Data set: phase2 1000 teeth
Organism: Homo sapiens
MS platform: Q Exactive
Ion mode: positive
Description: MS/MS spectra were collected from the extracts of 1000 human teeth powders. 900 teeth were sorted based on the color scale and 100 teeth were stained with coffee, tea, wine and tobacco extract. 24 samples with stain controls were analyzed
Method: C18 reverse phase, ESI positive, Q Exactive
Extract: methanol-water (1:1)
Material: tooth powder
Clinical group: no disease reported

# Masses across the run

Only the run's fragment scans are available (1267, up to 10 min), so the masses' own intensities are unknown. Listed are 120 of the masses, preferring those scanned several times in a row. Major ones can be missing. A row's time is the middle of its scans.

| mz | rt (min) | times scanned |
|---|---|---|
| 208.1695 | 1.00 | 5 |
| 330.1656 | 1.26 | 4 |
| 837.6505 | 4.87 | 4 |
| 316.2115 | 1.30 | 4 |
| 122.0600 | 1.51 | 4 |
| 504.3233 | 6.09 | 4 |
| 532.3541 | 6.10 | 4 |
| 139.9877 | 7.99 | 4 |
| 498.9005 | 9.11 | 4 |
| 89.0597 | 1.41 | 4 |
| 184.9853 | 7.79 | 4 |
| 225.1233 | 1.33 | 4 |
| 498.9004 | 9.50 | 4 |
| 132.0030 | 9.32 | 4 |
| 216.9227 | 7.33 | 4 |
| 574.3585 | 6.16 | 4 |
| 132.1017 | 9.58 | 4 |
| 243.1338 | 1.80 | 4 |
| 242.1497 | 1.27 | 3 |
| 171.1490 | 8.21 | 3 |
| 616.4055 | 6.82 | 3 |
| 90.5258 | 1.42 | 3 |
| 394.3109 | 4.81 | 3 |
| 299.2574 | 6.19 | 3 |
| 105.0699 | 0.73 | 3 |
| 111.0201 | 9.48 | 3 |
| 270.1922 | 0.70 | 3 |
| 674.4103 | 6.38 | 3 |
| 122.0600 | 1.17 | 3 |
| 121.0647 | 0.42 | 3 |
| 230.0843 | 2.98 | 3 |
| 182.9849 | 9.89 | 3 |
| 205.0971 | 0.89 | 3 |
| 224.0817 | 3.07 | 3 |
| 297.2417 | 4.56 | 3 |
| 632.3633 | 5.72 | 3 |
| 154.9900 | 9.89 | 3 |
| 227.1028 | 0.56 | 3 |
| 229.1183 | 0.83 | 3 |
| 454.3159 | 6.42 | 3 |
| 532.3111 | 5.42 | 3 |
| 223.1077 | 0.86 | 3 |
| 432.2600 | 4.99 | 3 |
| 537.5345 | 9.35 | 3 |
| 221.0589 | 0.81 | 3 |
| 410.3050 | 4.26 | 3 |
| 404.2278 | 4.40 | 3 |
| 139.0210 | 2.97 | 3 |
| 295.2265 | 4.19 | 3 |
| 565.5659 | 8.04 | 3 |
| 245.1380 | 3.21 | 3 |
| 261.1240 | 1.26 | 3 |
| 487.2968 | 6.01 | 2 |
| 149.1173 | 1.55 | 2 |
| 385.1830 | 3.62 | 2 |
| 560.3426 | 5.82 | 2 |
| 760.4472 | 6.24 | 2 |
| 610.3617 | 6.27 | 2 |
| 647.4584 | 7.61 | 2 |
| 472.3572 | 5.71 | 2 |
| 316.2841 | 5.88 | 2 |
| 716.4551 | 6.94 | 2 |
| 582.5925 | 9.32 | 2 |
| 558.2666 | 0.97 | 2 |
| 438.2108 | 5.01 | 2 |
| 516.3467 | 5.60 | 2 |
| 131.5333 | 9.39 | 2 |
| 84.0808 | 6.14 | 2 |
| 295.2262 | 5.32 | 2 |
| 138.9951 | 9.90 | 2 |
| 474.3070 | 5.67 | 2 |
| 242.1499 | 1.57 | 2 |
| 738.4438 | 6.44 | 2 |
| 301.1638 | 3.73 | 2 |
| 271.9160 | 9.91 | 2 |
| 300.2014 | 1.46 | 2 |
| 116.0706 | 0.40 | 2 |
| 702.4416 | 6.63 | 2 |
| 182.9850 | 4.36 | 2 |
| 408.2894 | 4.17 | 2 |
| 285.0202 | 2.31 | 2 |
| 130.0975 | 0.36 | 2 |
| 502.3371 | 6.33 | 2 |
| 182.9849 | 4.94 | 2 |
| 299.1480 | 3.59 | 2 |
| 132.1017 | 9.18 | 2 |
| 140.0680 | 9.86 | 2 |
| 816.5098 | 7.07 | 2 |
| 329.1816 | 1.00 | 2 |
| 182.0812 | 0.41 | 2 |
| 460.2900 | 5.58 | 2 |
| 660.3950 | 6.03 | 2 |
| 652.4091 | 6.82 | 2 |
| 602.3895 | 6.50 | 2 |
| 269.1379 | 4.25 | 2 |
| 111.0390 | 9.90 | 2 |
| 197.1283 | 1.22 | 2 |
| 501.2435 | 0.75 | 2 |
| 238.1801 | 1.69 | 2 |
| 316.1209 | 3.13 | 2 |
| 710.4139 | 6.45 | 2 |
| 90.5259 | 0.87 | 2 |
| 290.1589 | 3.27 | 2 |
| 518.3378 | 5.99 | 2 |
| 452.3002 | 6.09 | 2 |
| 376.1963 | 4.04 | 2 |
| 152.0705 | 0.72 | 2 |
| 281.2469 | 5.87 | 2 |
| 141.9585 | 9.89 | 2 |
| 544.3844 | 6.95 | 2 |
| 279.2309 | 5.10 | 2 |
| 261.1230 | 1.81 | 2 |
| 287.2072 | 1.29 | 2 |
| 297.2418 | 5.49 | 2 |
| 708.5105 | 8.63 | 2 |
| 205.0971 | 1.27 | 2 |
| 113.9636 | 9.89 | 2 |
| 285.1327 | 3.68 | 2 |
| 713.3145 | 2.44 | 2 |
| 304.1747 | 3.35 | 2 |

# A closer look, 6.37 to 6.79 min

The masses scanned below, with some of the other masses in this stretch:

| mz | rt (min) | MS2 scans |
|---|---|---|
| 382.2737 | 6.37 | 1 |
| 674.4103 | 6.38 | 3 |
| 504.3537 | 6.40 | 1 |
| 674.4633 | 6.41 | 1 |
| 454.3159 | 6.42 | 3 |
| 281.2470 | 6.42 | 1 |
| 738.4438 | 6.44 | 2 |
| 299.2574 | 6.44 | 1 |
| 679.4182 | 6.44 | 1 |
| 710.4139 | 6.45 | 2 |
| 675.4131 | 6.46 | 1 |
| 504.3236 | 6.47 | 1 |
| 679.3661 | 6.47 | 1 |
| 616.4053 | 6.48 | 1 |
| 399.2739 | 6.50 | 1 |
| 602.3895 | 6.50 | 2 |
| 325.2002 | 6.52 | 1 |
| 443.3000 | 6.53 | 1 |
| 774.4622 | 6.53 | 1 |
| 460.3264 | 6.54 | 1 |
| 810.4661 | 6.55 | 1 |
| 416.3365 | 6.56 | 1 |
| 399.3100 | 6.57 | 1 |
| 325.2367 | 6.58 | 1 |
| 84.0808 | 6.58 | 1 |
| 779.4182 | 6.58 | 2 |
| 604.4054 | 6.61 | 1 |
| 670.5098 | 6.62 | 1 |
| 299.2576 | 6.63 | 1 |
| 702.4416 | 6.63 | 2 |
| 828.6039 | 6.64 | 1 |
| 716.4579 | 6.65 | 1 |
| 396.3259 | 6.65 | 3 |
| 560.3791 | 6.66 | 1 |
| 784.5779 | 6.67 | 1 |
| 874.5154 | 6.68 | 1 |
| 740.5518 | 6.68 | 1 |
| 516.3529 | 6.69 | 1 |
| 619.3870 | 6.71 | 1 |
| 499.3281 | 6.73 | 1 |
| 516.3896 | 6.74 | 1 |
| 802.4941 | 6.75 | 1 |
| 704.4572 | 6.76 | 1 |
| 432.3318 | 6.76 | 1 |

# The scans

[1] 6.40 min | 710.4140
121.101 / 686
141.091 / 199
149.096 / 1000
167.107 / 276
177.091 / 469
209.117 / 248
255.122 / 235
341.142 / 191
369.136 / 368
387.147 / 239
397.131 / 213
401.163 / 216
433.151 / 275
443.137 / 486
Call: Fragments with one fitting formula: 149.096 C10H13O+, 141.091 C8H13O2+, 121.101 C9H13+.

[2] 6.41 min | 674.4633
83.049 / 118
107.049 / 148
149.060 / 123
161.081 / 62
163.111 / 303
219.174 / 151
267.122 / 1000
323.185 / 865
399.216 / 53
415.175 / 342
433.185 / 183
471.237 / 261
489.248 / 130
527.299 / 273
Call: Likely CC(C)(C)c1cc(CCC(=O)OCC(CO)(CO)COC(=O)CCc2cc(C(C)(C)C)c(O)c(C(C)(C)C)c2)cc(C(C)(C)C)c1O (C39H60O8, [M+NH4]+). Estimated probability 0.77. Likely class: Benzene and substituted derivatives.
Structure candidates for C39H60O8 [M+NH4]+, most likely first:
- CC(C)(C)c1cc(CCC(=O)OCC(CO)(CO)COC(=O)CCc2cc(C(C)(C)C)c(O)c(C(C)(C)C)c2)cc(C(C)(C)C)c1O: 0.77
- something else: 0.23
Fragment ions:
- 83.049 C5H7O+
- 107.049 C7H7O+ hydroxybenzyl
- 149.060 C9H9O2+
- 161.081 C7H13O4+
- 163.111 C11H15O+
- 219.174 C15H23O+ (*Cc1cc(C(C)(C)C)c(O)c(C(C)(C)C)c1)
- 267.122 C14H19O5+
- 323.185 C18H27O5+
- 399.216 C24H31O5+
- 433.185 C23H29O8+
- 489.248 C27H37O8+

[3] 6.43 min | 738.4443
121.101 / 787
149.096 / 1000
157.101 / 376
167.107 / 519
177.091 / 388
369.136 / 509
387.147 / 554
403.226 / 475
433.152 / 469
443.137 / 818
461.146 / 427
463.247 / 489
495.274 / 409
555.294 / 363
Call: Fragments with one fitting formula: 157.101 C12H13+, 149.096 C10H13O+, 121.101 C9H13+.

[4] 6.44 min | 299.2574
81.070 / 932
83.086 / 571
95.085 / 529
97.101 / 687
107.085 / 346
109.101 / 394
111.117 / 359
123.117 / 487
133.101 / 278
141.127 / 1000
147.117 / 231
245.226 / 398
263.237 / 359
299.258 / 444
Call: Composition C18H35O3+; not identified further. Estimated probability 1.00.
Fragment ions:
- 81.070 C6H9+
- 83.086 C6H11+
- 95.085 C7H11+
- 97.101 C7H13+
- 107.085 C8H11+
- 109.101 C8H13+
- 111.117 C8H15+
- 123.117 C9H15+
- 133.101 C10H13+
- 141.127 C9H17O+
- 147.117 C11H15+
- 245.226 C18H29+ (3 H2O lost)
- 263.237 C18H31O+ (2 H2O lost)
- 299.258 C18H35O3+ (precursor)

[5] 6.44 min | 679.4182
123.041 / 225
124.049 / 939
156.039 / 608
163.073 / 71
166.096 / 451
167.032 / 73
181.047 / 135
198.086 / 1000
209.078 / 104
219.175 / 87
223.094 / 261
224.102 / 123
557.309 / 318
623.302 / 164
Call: Comes out with scan 2, and together they fit one molecule, C39H60O8, as [M+NH4]+ there and [M+Na]+ here. That would make the ion C39H60NaO8+.
Fragment ions:
- 123.041 C5H8NaO2+
- 163.073 C8H12NaO2+
- 167.032 C6H8NaO4+
- 181.047 C7H10NaO4+
- 209.078 C9H14NaO4+
- 219.175 C15H23O+
- 223.094 C10H16NaO4+

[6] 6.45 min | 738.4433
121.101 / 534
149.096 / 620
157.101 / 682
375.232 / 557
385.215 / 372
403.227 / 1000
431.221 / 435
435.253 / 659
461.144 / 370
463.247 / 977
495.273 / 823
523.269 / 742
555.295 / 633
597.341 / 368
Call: Fragments with one fitting formula: 157.101 C12H13+, 149.096 C10H13O+, 121.101 C9H13+.

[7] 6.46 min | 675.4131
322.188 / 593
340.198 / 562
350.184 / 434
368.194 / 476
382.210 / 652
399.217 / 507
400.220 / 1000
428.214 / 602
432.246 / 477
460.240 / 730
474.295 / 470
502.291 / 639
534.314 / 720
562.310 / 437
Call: Not annotated.

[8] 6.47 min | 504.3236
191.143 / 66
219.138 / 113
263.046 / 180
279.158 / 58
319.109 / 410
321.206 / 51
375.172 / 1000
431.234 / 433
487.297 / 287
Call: Tentatively CC(C)(C)c1cc2c(c(C(C)(C)C)c1)OP(=O)(O)Oc1c(cc(C(C)(C)C)cc1C(C)(C)C)C2 (C29H43O4P, [M+NH4]+). Estimated probability 0.62.
Structure candidates for C29H43O4P [M+NH4]+, most likely first:
- CC(C)(C)c1cc2c(c(C(C)(C)C)c1)OP(=O)(O)Oc1c(cc(C(C)(C)C)cc1C(C)(C)C)C2: 0.62
- something else: 0.38
Fragment ions:
- 191.143 C13H19O+
- 263.046 C13H12O4P+
- 319.109 C17H20O4P+
- 375.172 C21H28O4P+
- 431.234 C25H36O4P+ (C4H11N lost)
- 487.297 C29H44O4P+ (NH3 lost)

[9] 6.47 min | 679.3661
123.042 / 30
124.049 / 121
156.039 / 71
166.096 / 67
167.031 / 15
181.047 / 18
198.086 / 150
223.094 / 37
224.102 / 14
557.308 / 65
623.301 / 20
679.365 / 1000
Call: Tentative formulas, best first: C34H56NaO12+ 0.45.

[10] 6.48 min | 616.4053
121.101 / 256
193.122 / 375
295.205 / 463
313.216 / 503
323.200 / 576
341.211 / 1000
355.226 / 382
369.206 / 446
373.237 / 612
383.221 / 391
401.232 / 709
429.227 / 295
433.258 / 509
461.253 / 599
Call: Fragments with one fitting formula: 121.101 C9H13+.

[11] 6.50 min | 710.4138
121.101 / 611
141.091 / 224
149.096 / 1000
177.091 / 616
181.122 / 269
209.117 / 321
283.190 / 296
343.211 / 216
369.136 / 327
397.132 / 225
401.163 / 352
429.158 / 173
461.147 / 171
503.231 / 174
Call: Fragments with one fitting formula: 149.096 C10H13O+, 141.091 C8H13O2+, 121.101 C9H13+.

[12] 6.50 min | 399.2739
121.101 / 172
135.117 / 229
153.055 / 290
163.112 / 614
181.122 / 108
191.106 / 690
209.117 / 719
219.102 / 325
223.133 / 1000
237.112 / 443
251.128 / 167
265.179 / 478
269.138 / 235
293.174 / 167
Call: Best ion formula, uncertain: C22H39O6+. Estimated probability 0.79.
Fragment ions:
- 121.101 C9H13+
- 135.117 C10H15+
- 153.055 C8H9O3+
- 163.112 C11H15O+
- 181.122 C11H17O2+
- 191.106 C12H15O2+
- 209.117 C12H17O3+
- 219.102 C13H15O3+
- 223.133 C13H19O3+
- 265.179 C16H25O3+
- 269.138 C14H21O5+

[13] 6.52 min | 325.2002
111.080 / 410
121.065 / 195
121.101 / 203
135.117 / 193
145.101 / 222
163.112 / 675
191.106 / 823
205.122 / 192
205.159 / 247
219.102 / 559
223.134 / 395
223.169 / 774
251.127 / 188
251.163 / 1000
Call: Likely formula C18H28O5 ([M+H]+, ion C18H29O5+). Estimated probability 0.77.
Fragment ions:
- 111.080 C7H11O+
- 121.065 C8H9O+
- 121.101 C9H13+
- 135.117 C10H15+
- 145.101 C11H13+
- 163.112 C11H15O+
- 191.106 C12H15O2+
- 205.122 C13H17O2+
- 205.159 C14H21O+
- 223.134 C13H19O3+
- 223.169 C14H23O2+
- 251.127 C14H19O4+ (C4H10O lost)
- 251.163 C15H23O3+ (C3H6O2 lost)

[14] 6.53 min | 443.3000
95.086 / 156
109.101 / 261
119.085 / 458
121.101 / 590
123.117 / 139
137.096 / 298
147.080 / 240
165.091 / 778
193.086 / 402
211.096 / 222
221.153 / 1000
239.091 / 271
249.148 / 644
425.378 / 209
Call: Best ion formula, uncertain: C24H43O7+. Estimated probability 0.51.
Fragment ions:
- 95.086 C7H11+
- 109.101 C8H13+
- 119.085 C9H11+
- 121.101 C9H13+
- 123.117 C9H15+
- 137.096 C9H13O+
- 147.080 C10H11O+
- 165.091 C10H13O2+
- 193.086 C11H13O3+
- 211.096 C11H15O4+
- 221.153 C14H21O2+
- 239.091 C12H15O5+

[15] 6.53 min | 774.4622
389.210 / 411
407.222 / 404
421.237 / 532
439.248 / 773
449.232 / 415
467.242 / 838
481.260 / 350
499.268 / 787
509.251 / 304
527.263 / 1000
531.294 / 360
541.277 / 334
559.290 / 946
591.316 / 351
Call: No confident match or formula.

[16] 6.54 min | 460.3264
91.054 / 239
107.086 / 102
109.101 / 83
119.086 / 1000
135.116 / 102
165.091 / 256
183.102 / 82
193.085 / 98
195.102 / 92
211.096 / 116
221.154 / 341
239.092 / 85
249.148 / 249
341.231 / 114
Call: Best ion formula, uncertain: C24H46NO7+. This ion alone may not settle the call. Estimated probability 0.71.
Fragment ions:
- 91.054 C7H7+
- 107.086 C8H11+
- 109.101 C8H13+
- 119.086 C9H11+
- 135.116 C10H15+
- 165.091 C10H13O2+
- 183.102 C10H15O3+
- 193.085 C11H13O3+
- 195.102 C11H15O3+
- 211.096 C11H15O4+
- 221.154 C14H21O2+
- 239.092 C12H15O5+
- 249.148 C15H21O3+
- 341.231 C19H33O5+

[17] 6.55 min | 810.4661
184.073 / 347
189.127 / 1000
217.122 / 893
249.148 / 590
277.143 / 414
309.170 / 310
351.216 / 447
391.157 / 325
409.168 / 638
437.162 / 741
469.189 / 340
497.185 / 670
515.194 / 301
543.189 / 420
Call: Unknown.

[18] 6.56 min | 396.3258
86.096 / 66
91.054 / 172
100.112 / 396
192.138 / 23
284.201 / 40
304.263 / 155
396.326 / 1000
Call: Likely formula C27H42NO ([M]+, ion C27H42NO+). Estimated probability 0.95. Likely class: Benzene and substituted derivatives.
Structure candidates for C27H42NO [M]+, most likely first:
- CC[N+](CC)(CCOc1ccc(C(C)(C)CC(C)(C)C)cc1)Cc1ccccc1: 0.50
- octafonium, CC[N+](CC)(CCOc1ccc(CC(C)(C)CC(C)C)cc1)Cc1ccccc1: 0.23
- something else: 0.27
Fragment ions:
- 86.096 C5H12N+
- 91.054 C7H7+
- 100.112 C6H14N+
- 192.138 C12H18NO+
- 284.201 C19H26NO+
- 304.263 C20H34NO+ (C7H8 lost)
- 396.326 C27H42NO+ (precursor)

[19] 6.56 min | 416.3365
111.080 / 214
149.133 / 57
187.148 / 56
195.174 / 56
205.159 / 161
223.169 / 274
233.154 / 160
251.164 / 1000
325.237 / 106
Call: Best ion formula, uncertain: C23H46NO5+. Much of the strong signal is not assigned to this ion.

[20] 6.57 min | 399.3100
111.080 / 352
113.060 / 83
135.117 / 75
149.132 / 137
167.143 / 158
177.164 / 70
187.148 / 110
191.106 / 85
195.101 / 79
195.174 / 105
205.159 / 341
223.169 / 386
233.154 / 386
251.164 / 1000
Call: Fragments with one fitting formula: 167.143 C11H19O+, 149.132 C11H17+, 135.117 C10H15+, 113.060 C6H9O2+, 111.080 C7H11O+. Tentative formulas, best first: C23H43O5+ 0.25.

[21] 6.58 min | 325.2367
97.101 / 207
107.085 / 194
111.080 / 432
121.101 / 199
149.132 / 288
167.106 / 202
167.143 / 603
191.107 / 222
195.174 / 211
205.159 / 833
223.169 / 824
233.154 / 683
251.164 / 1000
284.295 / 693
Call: Best ion formula, uncertain: C19H33O4+. Estimated probability 0.84.
Fragment ions:
- 97.101 C7H13+
- 107.085 C8H11+
- 111.080 C7H11O+
- 121.101 C9H13+
- 149.132 C11H17+
- 167.106 C10H15O2+
- 167.143 C11H19O+
- 195.174 C13H23O+
- 205.159 C14H21O+
- 223.169 C14H23O2+
- 251.164 C15H23O3+ (C4H10O lost)

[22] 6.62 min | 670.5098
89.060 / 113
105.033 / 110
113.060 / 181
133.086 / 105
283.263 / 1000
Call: Likely formula C34H68O11 ([M+NH4]+, ion C34H72NO11+). Estimated probability 0.97. Likely class: Fatty Acyls.
Structure candidates for C34H68O11 [M+NH4]+, most likely first:
- CCCCCCCCCCCCCCCC(=O)OCCOCCOCCOCCOCCOCCOCCOCCOCCO: 0.51
- something else: 0.49
Fragment ions:
- 89.060 C4H9O2+
- 105.033 C7H5O+
- 113.060 C6H9O2+
- 133.086 C6H13O3+
- 283.263 C18H35O2+

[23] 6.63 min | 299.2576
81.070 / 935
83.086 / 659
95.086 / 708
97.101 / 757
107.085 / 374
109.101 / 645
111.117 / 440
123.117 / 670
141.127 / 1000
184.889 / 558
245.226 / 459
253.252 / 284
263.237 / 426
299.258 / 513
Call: Composition C18H35O3+; not identified further. Estimated probability 1.00.
Fragment ions:
- 81.070 C6H9+
- 83.086 C6H11+
- 95.086 C7H11+
- 97.101 C7H13+
- 107.085 C8H11+
- 109.101 C8H13+
- 111.117 C8H15+
- 123.117 C9H15+
- 141.127 C9H17O+
- 245.226 C18H29+ (3 H2O lost)
- 253.252 C17H33O+ (CH2O2 lost)
- 263.237 C18H31O+ (2 H2O lost)
- 299.258 C18H35O3+ (precursor)

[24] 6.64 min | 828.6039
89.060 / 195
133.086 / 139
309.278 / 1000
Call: [M+NH4]+ of C42H82O14; a weak lead is CCCCCCCCC=CCCCCCCCC(=O)OCCOCCOCCOCCOCCOCCOCCOCCOCCOCCOCCOCCO or something close to it. Estimated probability 0.68.
Fragment ions:
- 89.060 C4H9O2+
- 133.086 C6H13O3+
- 309.278 C20H37O2+

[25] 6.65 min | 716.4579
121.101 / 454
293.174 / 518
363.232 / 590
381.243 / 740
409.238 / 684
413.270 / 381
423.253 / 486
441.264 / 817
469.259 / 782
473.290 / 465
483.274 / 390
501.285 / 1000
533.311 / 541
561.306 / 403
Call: Fragments with one fitting formula: 121.101 C9H13+.

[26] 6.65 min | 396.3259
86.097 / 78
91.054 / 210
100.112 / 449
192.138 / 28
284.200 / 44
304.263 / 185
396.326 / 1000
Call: Likely formula C27H42NO ([M]+, ion C27H42NO+). Estimated probability 0.95. Likely class: Benzene and substituted derivatives.
Structure candidates for C27H42NO [M]+, most likely first:
- CC[N+](CC)(CCOc1ccc(C(C)(C)CC(C)(C)C)cc1)Cc1ccccc1: 0.50
- octafonium, CC[N+](CC)(CCOc1ccc(CC(C)(C)CC(C)C)cc1)Cc1ccccc1: 0.23
- something else: 0.27
Fragment ions:
- 86.097 C5H12N+
- 91.054 C7H7+
- 100.112 C6H14N+
- 192.138 C12H18NO+
- 284.200 C19H26NO+
- 304.263 C20H34NO+ (C7H8 lost)
- 396.326 C27H42NO+ (precursor)

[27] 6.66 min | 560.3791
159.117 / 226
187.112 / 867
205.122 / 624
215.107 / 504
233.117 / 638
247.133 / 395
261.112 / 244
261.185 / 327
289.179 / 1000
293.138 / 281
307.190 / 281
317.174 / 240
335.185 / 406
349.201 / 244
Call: Fragments with one fitting formula: 159.117 C12H15+.

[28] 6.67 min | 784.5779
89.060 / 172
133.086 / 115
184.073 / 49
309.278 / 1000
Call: Likely formula C40H78O13 ([M+NH4]+, ion C40H82NO13+). Estimated probability 0.97.
Structure candidates for C40H78O13 [M+NH4]+, most likely first:
- CCCCCCCCC=CCCCCCCCC(=O)OCCOCCOCCOCCOCCOCCOCCOCCOCCOCCOCCO (in silico): 0.20
- something else: 0.80
Fragment ions:
- 89.060 C4H9O2+
- 133.086 C6H13O3+
- 309.278 C20H37O2+

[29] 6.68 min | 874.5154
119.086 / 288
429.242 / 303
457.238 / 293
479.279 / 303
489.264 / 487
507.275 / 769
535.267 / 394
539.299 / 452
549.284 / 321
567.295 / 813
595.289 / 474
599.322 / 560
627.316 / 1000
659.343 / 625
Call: Fragments with one fitting formula: 119.086 C9H11+.

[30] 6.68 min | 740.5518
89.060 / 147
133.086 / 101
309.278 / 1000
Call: Likely formula C38H74O12 ([M+NH4]+, ion C38H78NO12+). Estimated probability 1.00. Likely class: Fatty Acyls.
Structure candidates for C38H74O12 [M+NH4]+, most likely first:
- CCCCCCCCC=CCCCCCCCC(=O)OCCOCCOCCOCCOCCOCCOCCOCCOCCOCCO (in silico): 0.22
- something else: 0.78
Fragment ions:
- 89.060 C4H9O2+
- 133.086 C6H13O3+
- 309.278 C20H37O2+

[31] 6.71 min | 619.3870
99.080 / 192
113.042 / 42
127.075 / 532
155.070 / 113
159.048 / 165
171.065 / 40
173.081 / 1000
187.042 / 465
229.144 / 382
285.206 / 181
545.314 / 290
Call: Fragments with one fitting formula: 155.070 C8H11O3+, 127.075 C7H11O2+, 99.080 C6H11O+.

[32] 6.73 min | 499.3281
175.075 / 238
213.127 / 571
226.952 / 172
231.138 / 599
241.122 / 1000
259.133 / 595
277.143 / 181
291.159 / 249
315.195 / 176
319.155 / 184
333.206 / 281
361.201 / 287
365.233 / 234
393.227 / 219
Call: Tentative formulas, best first: C26H48N2O5P+ 0.16.

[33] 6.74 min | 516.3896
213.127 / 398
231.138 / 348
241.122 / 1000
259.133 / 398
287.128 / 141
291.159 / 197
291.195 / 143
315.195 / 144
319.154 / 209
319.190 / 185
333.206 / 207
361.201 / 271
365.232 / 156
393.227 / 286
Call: Best ion formula, uncertain: C28H54NO7+.
Fragment ions:
- 213.127 C15H17O+
- 231.138 C15H19O2+
- 241.122 C16H17O2+
- 259.133 C16H19O3+

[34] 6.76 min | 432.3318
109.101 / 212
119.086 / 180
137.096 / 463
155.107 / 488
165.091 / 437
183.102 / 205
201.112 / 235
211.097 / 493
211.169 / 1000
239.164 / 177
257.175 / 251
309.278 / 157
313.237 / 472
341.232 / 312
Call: Best ion formula, uncertain: C23H46NO6+. Estimated probability 0.57.
Fragment ions:
- 109.101 C8H13+
- 119.086 C9H11+
- 137.096 C9H13O+
- 155.107 C9H15O2+
- 165.091 C10H13O2+
- 183.102 C10H15O3+
- 201.112 C10H17O4+
- 211.097 C11H15O4+
- 211.169 C13H23O2+
- 257.175 C14H25O4+
- 309.278 C20H37O2+
- 313.237 C18H33O4+

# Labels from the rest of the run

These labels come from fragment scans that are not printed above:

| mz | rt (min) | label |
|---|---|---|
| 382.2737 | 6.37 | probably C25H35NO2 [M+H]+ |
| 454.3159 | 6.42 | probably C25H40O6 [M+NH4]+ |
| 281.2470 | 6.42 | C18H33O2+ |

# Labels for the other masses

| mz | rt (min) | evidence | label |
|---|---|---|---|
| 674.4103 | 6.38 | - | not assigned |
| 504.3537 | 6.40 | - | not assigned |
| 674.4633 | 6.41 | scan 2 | likely CC(C)(C)c1cc(CCC(=O)OCC(CO)(CO)COC(=O)CCc2cc(C(C)(C)C)c(O)c(C(C)(C)C)c2)cc(C(C)(C)C)c1O, C39H60O8 [M+NH4]+, usually a lab contaminant |
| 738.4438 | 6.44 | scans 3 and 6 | not assigned |
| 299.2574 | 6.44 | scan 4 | C18H35O3+ |
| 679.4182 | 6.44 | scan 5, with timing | probably [M+Na]+ of the molecule that gives 674.4633 (C39H60O8), usually a lab contaminant |
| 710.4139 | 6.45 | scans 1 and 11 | not assigned |
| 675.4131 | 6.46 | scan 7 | not assigned |
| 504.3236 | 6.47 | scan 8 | tentatively CC(C)(C)c1cc2c(c(C(C)(C)C)c1)OP(=O)(O)Oc1c(cc(C(C)(C)C)cc1C(C)(C)C)C2, C29H43O4P [M+NH4]+, usually a lab contaminant |
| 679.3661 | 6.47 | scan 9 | not assigned |
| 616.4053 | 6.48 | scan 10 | not assigned |
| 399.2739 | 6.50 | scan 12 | tentatively C22H39O6+ |
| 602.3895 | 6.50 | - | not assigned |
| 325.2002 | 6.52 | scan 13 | probably C18H28O5 [M+H]+ |
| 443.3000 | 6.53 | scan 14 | tentatively C24H43O7+ |
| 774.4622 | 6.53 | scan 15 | not assigned |
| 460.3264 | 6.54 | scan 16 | tentatively C24H46NO7+ |
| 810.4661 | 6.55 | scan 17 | not assigned |
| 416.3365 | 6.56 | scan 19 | tentatively C23H46NO5+ (the spectrum may be mixed) |
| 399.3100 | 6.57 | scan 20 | not assigned |
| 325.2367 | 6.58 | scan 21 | tentatively C19H33O4+ |
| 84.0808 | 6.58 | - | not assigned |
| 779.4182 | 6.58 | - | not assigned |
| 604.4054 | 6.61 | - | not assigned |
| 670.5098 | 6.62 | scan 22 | probably C34H68O11 [M+NH4]+ |
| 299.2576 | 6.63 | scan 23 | C18H35O3+ |
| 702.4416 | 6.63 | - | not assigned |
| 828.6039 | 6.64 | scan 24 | tentatively CCCCCCCCC=CCCCCCCCC(=O)OCCOCCOCCOCCOCCOCCOCCOCCOCCOCCOCCOCCO or an isomer, C42H82O14 [M+NH4]+, usually a lab contaminant |
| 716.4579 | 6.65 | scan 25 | not assigned |
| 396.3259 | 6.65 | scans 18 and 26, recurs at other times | probably C27H42NO [M]+ (perhaps background, or a peak's tail) |
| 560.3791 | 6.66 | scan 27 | not assigned |
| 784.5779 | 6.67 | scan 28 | probably C40H78O13 [M+NH4]+ |
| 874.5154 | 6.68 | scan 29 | not assigned |
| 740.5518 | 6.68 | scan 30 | probably C38H74O12 [M+NH4]+ |
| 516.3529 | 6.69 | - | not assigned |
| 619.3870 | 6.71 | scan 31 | not assigned |
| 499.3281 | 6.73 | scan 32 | not assigned |
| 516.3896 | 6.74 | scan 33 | tentatively C28H54NO7+ |
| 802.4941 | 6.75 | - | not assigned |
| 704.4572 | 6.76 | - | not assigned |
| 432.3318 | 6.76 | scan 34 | tentatively C23H46NO6+ |

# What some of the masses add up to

- At 6.41 min, 2 masses probably come from one molecule, likely CC(C)(C)c1cc(CCC(=O)OCC(CO)(CO)COC(=O)CCc2cc(C(C)(C)C)c(O)c(C(C)(C)C)c2)cc(C(C)(C)C)c1O (C39H60O8), usually a lab contaminant: 674.4633 [M+NH4]+ and 679.4182 [M+Na]+.